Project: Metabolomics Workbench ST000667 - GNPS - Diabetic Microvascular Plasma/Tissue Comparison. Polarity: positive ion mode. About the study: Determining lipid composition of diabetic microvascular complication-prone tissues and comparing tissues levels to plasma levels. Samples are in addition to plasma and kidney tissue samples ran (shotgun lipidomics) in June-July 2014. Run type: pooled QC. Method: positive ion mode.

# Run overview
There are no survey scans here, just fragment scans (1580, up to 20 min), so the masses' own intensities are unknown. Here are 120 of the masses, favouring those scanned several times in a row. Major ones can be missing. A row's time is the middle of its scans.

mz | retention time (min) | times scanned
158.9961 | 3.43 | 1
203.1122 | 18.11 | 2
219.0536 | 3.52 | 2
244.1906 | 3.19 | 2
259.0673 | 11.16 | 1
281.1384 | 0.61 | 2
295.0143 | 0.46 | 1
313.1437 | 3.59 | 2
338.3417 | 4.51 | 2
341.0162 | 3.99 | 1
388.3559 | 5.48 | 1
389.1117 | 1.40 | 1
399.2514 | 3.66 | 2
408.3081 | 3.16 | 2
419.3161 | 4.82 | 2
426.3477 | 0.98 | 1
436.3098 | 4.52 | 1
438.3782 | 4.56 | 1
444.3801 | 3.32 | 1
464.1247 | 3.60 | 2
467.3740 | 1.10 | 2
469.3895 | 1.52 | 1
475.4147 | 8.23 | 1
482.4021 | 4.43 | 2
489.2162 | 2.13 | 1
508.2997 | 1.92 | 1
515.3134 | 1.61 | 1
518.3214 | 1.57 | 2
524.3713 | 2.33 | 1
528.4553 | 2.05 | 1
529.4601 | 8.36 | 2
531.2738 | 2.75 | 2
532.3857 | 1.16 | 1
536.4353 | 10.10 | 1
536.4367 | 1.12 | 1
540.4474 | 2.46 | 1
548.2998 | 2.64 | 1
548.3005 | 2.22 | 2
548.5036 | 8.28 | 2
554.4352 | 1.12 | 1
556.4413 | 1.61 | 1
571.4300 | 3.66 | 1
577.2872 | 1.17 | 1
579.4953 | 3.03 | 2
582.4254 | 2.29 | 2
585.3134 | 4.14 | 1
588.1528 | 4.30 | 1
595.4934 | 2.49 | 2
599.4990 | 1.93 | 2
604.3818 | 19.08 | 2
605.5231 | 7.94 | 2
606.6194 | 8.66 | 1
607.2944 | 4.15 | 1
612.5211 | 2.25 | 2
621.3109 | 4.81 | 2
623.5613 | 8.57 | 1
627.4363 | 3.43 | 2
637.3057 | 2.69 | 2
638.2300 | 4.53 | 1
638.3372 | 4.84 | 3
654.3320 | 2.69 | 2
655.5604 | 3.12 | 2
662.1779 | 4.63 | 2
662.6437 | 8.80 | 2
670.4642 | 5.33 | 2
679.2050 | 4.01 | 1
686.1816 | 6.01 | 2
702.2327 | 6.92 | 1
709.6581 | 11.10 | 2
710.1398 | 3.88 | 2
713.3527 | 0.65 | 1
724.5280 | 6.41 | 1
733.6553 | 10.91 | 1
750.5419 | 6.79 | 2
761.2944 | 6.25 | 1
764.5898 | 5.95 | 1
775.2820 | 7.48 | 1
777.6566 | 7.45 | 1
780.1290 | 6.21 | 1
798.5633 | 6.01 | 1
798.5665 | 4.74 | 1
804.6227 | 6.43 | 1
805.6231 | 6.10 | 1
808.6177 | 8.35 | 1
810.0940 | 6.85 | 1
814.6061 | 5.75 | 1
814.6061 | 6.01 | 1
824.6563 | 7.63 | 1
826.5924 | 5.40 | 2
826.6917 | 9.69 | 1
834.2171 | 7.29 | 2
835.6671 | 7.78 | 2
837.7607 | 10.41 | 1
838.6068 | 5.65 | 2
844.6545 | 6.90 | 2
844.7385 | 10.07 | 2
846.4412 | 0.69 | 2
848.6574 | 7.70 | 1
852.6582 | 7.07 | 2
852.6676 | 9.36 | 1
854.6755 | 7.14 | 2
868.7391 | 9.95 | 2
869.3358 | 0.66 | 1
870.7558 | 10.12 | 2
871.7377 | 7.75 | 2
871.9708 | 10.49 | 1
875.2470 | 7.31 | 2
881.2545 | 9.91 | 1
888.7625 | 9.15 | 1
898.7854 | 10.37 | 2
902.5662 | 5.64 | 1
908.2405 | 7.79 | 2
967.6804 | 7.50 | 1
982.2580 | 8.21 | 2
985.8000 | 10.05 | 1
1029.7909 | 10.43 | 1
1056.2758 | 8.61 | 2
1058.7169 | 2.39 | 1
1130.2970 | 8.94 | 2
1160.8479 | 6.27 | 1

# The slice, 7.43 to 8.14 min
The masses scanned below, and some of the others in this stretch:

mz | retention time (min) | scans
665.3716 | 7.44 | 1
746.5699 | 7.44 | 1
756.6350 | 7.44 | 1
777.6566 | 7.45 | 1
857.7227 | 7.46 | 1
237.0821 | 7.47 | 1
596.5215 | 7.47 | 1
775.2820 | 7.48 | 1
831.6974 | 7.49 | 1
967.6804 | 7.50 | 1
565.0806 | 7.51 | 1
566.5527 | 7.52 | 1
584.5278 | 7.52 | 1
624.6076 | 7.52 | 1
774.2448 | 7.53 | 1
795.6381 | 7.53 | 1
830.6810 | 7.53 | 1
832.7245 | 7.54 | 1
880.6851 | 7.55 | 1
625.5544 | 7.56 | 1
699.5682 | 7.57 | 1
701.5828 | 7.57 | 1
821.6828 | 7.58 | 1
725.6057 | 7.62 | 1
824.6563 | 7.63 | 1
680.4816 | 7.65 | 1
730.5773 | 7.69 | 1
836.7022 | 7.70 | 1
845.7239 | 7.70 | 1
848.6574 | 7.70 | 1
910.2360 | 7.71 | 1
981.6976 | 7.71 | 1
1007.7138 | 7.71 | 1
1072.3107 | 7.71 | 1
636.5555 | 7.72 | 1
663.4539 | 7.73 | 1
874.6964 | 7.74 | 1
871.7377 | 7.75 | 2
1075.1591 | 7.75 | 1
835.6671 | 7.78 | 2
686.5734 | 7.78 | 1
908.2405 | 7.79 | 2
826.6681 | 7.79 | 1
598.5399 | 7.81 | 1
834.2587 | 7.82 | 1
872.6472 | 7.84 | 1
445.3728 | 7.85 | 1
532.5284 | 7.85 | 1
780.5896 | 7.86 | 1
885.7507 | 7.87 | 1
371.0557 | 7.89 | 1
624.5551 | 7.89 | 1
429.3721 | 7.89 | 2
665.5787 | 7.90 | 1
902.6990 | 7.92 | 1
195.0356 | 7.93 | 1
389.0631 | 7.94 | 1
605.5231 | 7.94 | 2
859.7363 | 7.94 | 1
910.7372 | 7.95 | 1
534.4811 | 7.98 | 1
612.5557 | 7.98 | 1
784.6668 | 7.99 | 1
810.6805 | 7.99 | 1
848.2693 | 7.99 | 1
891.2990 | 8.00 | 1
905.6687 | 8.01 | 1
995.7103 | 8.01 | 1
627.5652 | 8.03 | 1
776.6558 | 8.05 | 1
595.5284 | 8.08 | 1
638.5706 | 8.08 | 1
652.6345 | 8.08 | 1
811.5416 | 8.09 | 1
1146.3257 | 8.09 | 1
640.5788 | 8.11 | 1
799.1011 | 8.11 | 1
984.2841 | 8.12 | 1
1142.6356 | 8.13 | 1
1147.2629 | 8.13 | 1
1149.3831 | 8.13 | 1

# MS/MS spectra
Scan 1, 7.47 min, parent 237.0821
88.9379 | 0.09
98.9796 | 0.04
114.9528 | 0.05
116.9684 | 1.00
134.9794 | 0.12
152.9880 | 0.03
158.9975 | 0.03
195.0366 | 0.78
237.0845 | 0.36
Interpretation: Reads as inorganic or metal-containing ion.

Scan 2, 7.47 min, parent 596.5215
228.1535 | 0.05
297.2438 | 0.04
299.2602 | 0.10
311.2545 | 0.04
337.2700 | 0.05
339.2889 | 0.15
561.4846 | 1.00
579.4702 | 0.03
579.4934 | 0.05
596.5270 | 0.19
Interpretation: Likely formula C36H66O5 ([M+NH4]+, ion C36H70NO5+). Likely class: Glycerolipids.
Peak formulas, by exact mass: 339.2889 C21H39O3+ | 561.4846 C36H65O4+ (loss of H2O + NH3) | 596.5270 precursor

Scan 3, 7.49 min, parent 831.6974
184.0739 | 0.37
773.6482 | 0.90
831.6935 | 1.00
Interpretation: Ion formula probably C47H96N2O7P+. Another ion of the same compound would help confirm this.

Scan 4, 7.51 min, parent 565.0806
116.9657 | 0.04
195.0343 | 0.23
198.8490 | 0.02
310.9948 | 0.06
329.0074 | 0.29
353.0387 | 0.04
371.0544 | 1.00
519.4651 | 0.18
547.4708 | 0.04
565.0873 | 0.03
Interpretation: Tentative formulas, best first: C16H27N2O16P2+, score 0.10. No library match.

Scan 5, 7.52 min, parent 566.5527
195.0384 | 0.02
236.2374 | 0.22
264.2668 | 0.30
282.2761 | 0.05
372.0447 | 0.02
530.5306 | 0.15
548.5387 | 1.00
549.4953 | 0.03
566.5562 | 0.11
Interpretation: Likely formula C36H71NO3 ([M+H]+, ion C36H72NO3+).
Peak formulas, by exact mass: 236.2374 C16H30N+ | 530.5306 C36H68NO+ (loss of 2 H2O) | 548.5387 C36H70NO2+ (loss of H2O) | 566.5562 precursor

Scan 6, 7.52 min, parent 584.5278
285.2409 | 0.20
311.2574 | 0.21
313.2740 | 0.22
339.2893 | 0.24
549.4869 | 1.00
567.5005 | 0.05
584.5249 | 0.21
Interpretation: Lipid: DG 32:1 (C35H66O5, [M+NH4]+).
Peak formulas, by exact mass: 285.2409 C17H33O3+ | 311.2574 C19H35O3+ | 313.2740 C19H37O3+ | 339.2893 C21H39O3+ | 549.4869 C35H65O4+ (loss of H2O + NH3) | 567.5005 C35H67O5+ (loss of NH3) | 584.5249 precursor

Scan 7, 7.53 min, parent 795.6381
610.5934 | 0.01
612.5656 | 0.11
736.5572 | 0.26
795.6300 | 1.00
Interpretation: Ion formula probably C44H89N2NaO6P+. A better scan would help confirm this.

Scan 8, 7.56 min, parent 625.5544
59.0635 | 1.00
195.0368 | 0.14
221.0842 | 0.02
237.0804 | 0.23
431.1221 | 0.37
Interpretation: Ion formula probably C37H73N2O5+. Another ion of the same compound would help confirm this.

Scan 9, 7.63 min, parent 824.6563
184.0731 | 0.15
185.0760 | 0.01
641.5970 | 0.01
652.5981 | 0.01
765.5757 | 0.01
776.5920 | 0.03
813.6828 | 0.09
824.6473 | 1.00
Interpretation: Likely formula C48H90NO7P ([M+H]+, ion C48H91NO7P+).
Peak formulas, by exact mass: 184.0731 C5H15NO4P+ | 765.5757 C45H82O7P+ (loss of C3H9N) | 776.5920 C46H83NO6P+ | 824.6473 precursor

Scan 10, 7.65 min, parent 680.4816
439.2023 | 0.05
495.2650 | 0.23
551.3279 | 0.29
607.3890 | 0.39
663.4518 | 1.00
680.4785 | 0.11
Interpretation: Likely Tris(2,4-di-tert-butylphenyl)phosphate, CC(C)(C)c1ccc(OP(=O)(Oc2ccc(C(C)(C)C)cc2C(C)(C)C)Oc2ccc(C(C)(C)C)cc2C(C)(C)C)c(C(C)(C)C)c1 or a close isomer (C42H63O4P, [M+NH4]+). Likely class: Organic phosphoric acids and derivatives.
Peak formulas, by exact mass: 439.2023 C26H32O4P+ | 495.2650 C30H40O4P+ | 551.3279 C34H48O4P+ | 607.3890 C38H56O4P+ (loss of C4H11N) | 663.4518 C42H64O4P+ (loss of NH3) | 680.4785 precursor
Ranked candidates for C42H63O4P [M+NH4]+: Tris(2,4-di-tert-butylphenyl)phosphate, CC(C)(C)c1ccc(OP(=O)(Oc2ccc(C(C)(C)C)cc2C(C)(C)C)Oc2ccc(C(C)(C)C)cc2C(C)(C)C)c(C(C)(C)C)c1 (0.36) | tris(3,5-ditert-butylphenyl) phosphate, CC(C)(C)c1cc(OP(=O)(Oc2cc(C(C)(C)C)cc(C(C)(C)C)c2)Oc2cc(C(C)(C)C)cc(C(C)(C)C)c2)cc(C(C)(C)C)c1 (0.04) | something else (0.60)

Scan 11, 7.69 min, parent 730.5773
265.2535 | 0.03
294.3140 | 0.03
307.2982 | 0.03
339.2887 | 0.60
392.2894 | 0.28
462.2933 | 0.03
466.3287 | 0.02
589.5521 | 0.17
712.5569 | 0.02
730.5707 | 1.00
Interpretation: The ion is C41H81NO7P+. Likely class: Glycerophospholipids.
Peak formulas, by exact mass: 265.2535 C18H33O+ | 294.3140 C20H40N+ | 307.2982 C21H39O+ | 339.2887 C21H39O3+ | 730.5707 precursor

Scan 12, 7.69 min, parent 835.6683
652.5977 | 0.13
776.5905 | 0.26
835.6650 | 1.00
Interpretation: Likely formula C47H93N2O6P ([M+Na]+, ion C47H93N2NaO6P+).
Peak formulas, by exact mass: 776.5905 C44H84NNaO6P+ (loss of C3H9N) | 835.6650 precursor

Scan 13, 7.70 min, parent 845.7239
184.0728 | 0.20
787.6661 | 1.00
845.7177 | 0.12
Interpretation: Probably HexCer 42:1;O3, C48H93NO9, as [M+NH4]+. A better scan would help confirm this.
Peak formulas, by exact mass: 787.6661 C46H91O9+ (loss of C2H6N2) | 845.7177 precursor

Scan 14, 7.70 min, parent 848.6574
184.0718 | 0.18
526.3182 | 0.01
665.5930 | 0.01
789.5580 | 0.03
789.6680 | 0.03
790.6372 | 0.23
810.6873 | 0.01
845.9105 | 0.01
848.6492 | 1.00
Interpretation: [M+H]+ of PC O-42:6, C50H90NO7P (rule-based lipid annotation). Only the total of carbons and double bonds is known.

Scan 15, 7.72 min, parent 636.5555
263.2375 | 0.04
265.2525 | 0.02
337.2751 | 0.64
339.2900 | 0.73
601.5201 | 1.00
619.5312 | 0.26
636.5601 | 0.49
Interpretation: The fragments point to diacylglycerol: DG 18:1_18:2, C39H70O5, [M+NH4]+.
Peak formulas, by exact mass: 337.2751 C21H37O3+ | 339.2900 C21H39O3+ | 601.5201 C39H69O4+ (loss of H2O + NH3) | 619.5312 C39H71O5+ (loss of NH3) | 636.5601 precursor

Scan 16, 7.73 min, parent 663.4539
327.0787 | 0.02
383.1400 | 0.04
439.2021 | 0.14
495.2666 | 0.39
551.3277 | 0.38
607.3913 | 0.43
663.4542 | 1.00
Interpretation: C42H63O4P, seen as [M+H]+. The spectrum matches Tris(2,4-di-tert-butylphenyl)phosphate, CC(C)(C)c1ccc(OP(=O)(Oc2ccc(C(C)(C)C)cc2C(C)(C)C)Oc2ccc(C(C)(C)C)cc2C(C)(C)C)c(C(C)(C)C)c1 (MSI level 2). Stereochemistry is not determined.
Peak formulas, by exact mass: 383.1400 C22H24O4P+ | 439.2021 C26H32O4P+ | 495.2666 C30H40O4P+ | 551.3277 C34H48O4P+ | 607.3913 C38H56O4P+ (loss of C4H8) | 663.4542 precursor

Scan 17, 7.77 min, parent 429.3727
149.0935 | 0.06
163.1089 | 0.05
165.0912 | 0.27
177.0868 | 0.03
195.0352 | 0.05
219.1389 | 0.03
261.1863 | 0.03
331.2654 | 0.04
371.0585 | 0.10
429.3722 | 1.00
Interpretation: The ion is C29H49O2+.
Peak formulas, by exact mass: 165.0912 C10H13O2+ | 219.1389 C14H19O2+ | 261.1863 C17H25O2+ | 331.2654 C22H35O2+ (loss of C7H14) | 429.3722 precursor

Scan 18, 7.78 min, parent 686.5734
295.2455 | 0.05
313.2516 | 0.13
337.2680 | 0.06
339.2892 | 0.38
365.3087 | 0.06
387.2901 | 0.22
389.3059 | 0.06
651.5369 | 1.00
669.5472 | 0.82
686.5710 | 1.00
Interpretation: DG 18:1_22:5, C43H72O5, [M+NH4]+; diacylglycerol by its class-specific fragments. Double-bond positions are not determined.
Peak formulas, by exact mass: 313.2516 C22H33O+ | 339.2892 C21H39O3+ | 387.2901 C25H39O3+ | 389.3059 C25H41O3+ | 651.5369 C43H71O4+ (loss of H2O + NH3) | 669.5472 C43H73O5+ (loss of NH3) | 686.5710 precursor

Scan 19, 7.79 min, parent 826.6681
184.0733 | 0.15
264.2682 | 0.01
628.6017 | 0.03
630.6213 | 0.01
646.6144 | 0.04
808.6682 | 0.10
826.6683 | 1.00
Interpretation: Level 3: PC O-40:3 | C48H92NO7P | [M+H]+.
Peak formulas, by exact mass: 184.0733 C5H15NO4P+ | 264.2682 C18H34N+ | 628.6017 C42H78NO2+ | 646.6144 C42H80NO3+ | 826.6683 precursor

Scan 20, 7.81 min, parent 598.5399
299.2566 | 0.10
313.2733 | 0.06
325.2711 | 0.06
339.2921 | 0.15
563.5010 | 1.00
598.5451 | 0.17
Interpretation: Likely formula C36H68O5 ([M+NH4]+, ion C36H72NO5+). Likely class: Glycerolipids.
Peak formulas, by exact mass: 299.2566 C18H35O3+ | 313.2733 C19H37O3+ | 563.5010 C36H67O4+ (loss of H2O + NH3) | 598.5451 precursor

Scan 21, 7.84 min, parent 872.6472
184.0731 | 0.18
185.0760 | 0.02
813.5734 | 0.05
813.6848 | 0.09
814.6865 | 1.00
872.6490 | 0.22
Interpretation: Ion formula probably C50H92NNaO7P+. Much of the strong signal is not assigned to this ion.

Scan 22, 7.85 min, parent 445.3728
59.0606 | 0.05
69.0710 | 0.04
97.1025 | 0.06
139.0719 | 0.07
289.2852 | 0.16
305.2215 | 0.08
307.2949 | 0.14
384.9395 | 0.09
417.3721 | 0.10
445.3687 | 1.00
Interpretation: By mass alone: 59.0606 C2H7N2+. No formula scored well. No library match.

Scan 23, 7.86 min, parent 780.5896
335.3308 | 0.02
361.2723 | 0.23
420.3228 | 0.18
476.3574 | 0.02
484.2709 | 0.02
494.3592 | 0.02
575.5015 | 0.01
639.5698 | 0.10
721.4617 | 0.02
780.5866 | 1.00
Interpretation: Likely formula C45H82NO7P ([M+H]+, ion C45H83NO7P+). Likely class: Glycerophospholipids.
Peak formulas, by exact mass: 335.3308 C23H43O+ | 361.2723 C23H37O3+ | 420.3228 C22H47NO4P+ | 494.3592 C25H53NO6P+ | 575.5015 C37H67O4+ | 639.5698 C43H75O3+ | 780.5866 precursor

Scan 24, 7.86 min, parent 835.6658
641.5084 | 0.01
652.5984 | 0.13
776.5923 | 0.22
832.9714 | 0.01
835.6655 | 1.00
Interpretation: Probably SM 42:2;O2, C47H93N2O6P, as [M+Na]+.
Peak formulas, by exact mass: 776.5923 C44H84NNaO6P+ (loss of C3H9N) | 835.6655 precursor

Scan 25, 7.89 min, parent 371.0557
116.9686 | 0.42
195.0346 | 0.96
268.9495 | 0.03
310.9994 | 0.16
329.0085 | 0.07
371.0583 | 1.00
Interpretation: Reads as metal adduct ion. A better scan would help confirm this.

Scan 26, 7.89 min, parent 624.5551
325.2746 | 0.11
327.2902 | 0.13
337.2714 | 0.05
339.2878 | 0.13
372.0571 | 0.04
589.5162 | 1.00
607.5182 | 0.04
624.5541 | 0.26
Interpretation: Likely formula C38H70O5 ([M+NH4]+, ion C38H74NO5+). Likely class: Glycerolipids.
Peak formulas, by exact mass: 325.2746 C20H37O3+ | 327.2902 C20H39O3+ | 339.2878 C21H39O3+ | 589.5162 C38H69O4+ (loss of H2O + NH3) | 624.5541 precursor

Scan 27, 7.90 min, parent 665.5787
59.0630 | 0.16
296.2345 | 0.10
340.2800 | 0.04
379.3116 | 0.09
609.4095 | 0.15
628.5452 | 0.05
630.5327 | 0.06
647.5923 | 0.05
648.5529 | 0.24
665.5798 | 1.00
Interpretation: Ion formula probably C40H77N2O5+. Another ion of the same compound would help confirm this.

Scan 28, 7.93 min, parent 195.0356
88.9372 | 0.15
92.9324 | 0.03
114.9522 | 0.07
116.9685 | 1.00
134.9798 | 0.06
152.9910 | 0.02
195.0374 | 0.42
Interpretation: Reads as inorganic or metal-containing ion.

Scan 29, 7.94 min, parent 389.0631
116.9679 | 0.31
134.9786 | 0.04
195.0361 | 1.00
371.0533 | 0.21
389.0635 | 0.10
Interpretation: The ion at 195.0361 would be the monomer if this is a proton-bound dimer. Losses from the precursor: H2O to 371.0533. No formula scored well. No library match.

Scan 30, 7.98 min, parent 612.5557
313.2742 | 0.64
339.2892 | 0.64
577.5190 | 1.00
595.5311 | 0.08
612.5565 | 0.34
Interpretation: The fragments point to diacylglycerol: DG 16:0_18:1, C37H70O5, [M+NH4]+. Chain lengths come from the fragments; sn-positions and double-bond positions are open.
Peak formulas, by exact mass: 313.2742 C19H37O3+ | 339.2892 C21H39O3+ | 577.5190 C37H69O4+ (loss of H2O + NH3) | 595.5311 C37H71O5+ (loss of NH3) | 612.5565 precursor

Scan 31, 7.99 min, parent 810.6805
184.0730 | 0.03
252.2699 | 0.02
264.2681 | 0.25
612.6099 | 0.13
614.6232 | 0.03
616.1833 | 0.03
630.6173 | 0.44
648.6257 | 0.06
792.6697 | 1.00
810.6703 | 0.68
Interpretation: Tentatively the lipid HexCer 42:2;O2 (C48H91NO8, [M+H]+).
Peak formulas, by exact mass: 264.2681 C18H34N+ | 612.6099 C42H78NO+ | 630.6173 C42H80NO2+ | 648.6257 C42H82NO3+ | 792.6697 C48H90NO7+ (loss of H2O)

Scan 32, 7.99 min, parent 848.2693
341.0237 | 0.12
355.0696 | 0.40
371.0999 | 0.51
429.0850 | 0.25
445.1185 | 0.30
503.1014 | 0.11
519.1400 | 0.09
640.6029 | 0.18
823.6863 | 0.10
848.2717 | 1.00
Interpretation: Reads as siloxane background ion.

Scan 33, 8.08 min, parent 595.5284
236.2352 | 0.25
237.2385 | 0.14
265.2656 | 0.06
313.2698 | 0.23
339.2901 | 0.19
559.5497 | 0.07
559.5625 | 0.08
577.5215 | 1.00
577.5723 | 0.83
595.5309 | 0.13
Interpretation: Ion formula probably C37H71O5+. A better scan would help confirm this.

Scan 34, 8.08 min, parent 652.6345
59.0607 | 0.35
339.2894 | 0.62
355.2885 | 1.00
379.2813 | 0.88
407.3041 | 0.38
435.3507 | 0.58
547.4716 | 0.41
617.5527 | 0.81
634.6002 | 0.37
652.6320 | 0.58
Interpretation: By mass alone: 59.0607 C2H7N2+. No formula scored well. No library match.

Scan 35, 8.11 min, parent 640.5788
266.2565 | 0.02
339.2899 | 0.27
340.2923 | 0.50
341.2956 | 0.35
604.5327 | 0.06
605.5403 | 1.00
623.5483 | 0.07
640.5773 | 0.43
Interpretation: The ion is C39H76NO5+. Likely class: Glycerolipids. The selected precursor is its M+2 isotope peak.

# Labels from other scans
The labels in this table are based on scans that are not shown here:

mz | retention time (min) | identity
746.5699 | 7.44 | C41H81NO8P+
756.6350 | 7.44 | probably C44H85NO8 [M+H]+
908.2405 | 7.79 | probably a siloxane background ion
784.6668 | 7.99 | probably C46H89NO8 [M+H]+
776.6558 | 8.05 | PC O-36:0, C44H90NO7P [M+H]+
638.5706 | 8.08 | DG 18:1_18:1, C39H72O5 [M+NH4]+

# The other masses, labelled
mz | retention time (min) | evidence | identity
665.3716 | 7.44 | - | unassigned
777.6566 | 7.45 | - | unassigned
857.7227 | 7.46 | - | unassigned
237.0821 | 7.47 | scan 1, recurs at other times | probably an inorganic or metal-containing ion (perhaps background, or a peak's tail)
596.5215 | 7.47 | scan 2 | probably C36H66O5 [M+NH4]+
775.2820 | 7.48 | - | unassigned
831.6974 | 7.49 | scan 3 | tentatively C47H96N2O7P+
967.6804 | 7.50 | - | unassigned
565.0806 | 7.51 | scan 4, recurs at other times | unassigned (perhaps background, or a peak's tail)
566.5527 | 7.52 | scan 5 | probably C36H71NO3 [M+H]+
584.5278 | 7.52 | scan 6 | DG 32:1, C35H66O5 [M+NH4]+
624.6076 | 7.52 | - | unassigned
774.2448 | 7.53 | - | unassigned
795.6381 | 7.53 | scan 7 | tentatively C44H89N2NaO6P+
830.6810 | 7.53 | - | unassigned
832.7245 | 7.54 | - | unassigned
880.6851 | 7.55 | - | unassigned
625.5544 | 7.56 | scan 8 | tentatively C37H73N2O5+
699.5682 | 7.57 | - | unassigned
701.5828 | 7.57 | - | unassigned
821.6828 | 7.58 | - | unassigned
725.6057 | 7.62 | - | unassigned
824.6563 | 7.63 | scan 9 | probably C48H90NO7P [M+H]+
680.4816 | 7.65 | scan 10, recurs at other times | likely Tris(2,4-di-tert-butylphenyl)phosphate or an isomer, C42H63O4P [M+NH4]+, usually a lab contaminant (perhaps background, or a peak's tail)
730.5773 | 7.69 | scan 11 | C41H81NO7P+
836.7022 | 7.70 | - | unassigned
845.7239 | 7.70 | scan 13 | likely HexCer 42:1;O3, C48H93NO9 [M+NH4]+
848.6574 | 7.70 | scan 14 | PC O-42:6, C50H90NO7P [M+H]+
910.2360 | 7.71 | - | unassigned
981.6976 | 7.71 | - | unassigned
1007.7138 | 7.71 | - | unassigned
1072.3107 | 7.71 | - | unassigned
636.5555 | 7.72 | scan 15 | DG 18:1_18:2, C39H70O5 [M+NH4]+
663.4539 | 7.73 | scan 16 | putatively Tris(2,4-di-tert-butylphenyl)phosphate, C42H63O4P [M+H]+, usually a lab contaminant
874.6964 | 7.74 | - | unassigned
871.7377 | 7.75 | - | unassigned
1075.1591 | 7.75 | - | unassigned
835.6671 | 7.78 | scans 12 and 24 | likely SM 42:2;O2, C47H93N2O6P [M+Na]+
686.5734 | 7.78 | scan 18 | DG 18:1_22:5, C43H72O5 [M+NH4]+
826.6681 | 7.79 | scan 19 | PC O-40:3, C48H92NO7P [M+H]+
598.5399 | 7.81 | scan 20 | probably C36H68O5 [M+NH4]+
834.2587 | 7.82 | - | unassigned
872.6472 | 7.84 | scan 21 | tentatively C50H92NNaO7P+ (the spectrum may be mixed)
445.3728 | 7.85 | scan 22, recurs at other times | unassigned (perhaps background, or a peak's tail)
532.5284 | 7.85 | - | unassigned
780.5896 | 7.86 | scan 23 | probably C45H82NO7P [M+H]+
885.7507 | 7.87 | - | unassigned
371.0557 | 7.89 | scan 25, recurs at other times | probably a metal adduct ion (perhaps background, or a peak's tail)
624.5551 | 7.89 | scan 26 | probably C38H70O5 [M+NH4]+
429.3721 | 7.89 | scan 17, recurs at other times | C29H49O2+ (perhaps background, or a peak's tail)
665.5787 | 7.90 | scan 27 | tentatively C40H77N2O5+
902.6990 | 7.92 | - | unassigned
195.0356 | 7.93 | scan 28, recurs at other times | probably an inorganic or metal-containing ion (perhaps background, or a peak's tail)
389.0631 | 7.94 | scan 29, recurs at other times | unassigned (perhaps background, or a peak's tail)
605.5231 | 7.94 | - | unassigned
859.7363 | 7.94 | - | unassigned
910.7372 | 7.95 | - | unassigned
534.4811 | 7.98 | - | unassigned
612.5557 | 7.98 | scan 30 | DG 16:0_18:1, C37H70O5 [M+NH4]+
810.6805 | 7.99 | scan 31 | tentatively HexCer 42:2;O2, C48H91NO8 [M+H]+
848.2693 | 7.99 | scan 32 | probably a siloxane background ion
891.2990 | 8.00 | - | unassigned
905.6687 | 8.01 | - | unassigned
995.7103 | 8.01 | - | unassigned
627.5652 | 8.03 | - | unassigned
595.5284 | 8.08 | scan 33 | tentatively C37H71O5+
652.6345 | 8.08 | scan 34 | unassigned
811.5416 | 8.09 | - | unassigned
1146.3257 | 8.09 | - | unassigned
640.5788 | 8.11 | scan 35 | perhaps an isotope peak of C39H76NO5+
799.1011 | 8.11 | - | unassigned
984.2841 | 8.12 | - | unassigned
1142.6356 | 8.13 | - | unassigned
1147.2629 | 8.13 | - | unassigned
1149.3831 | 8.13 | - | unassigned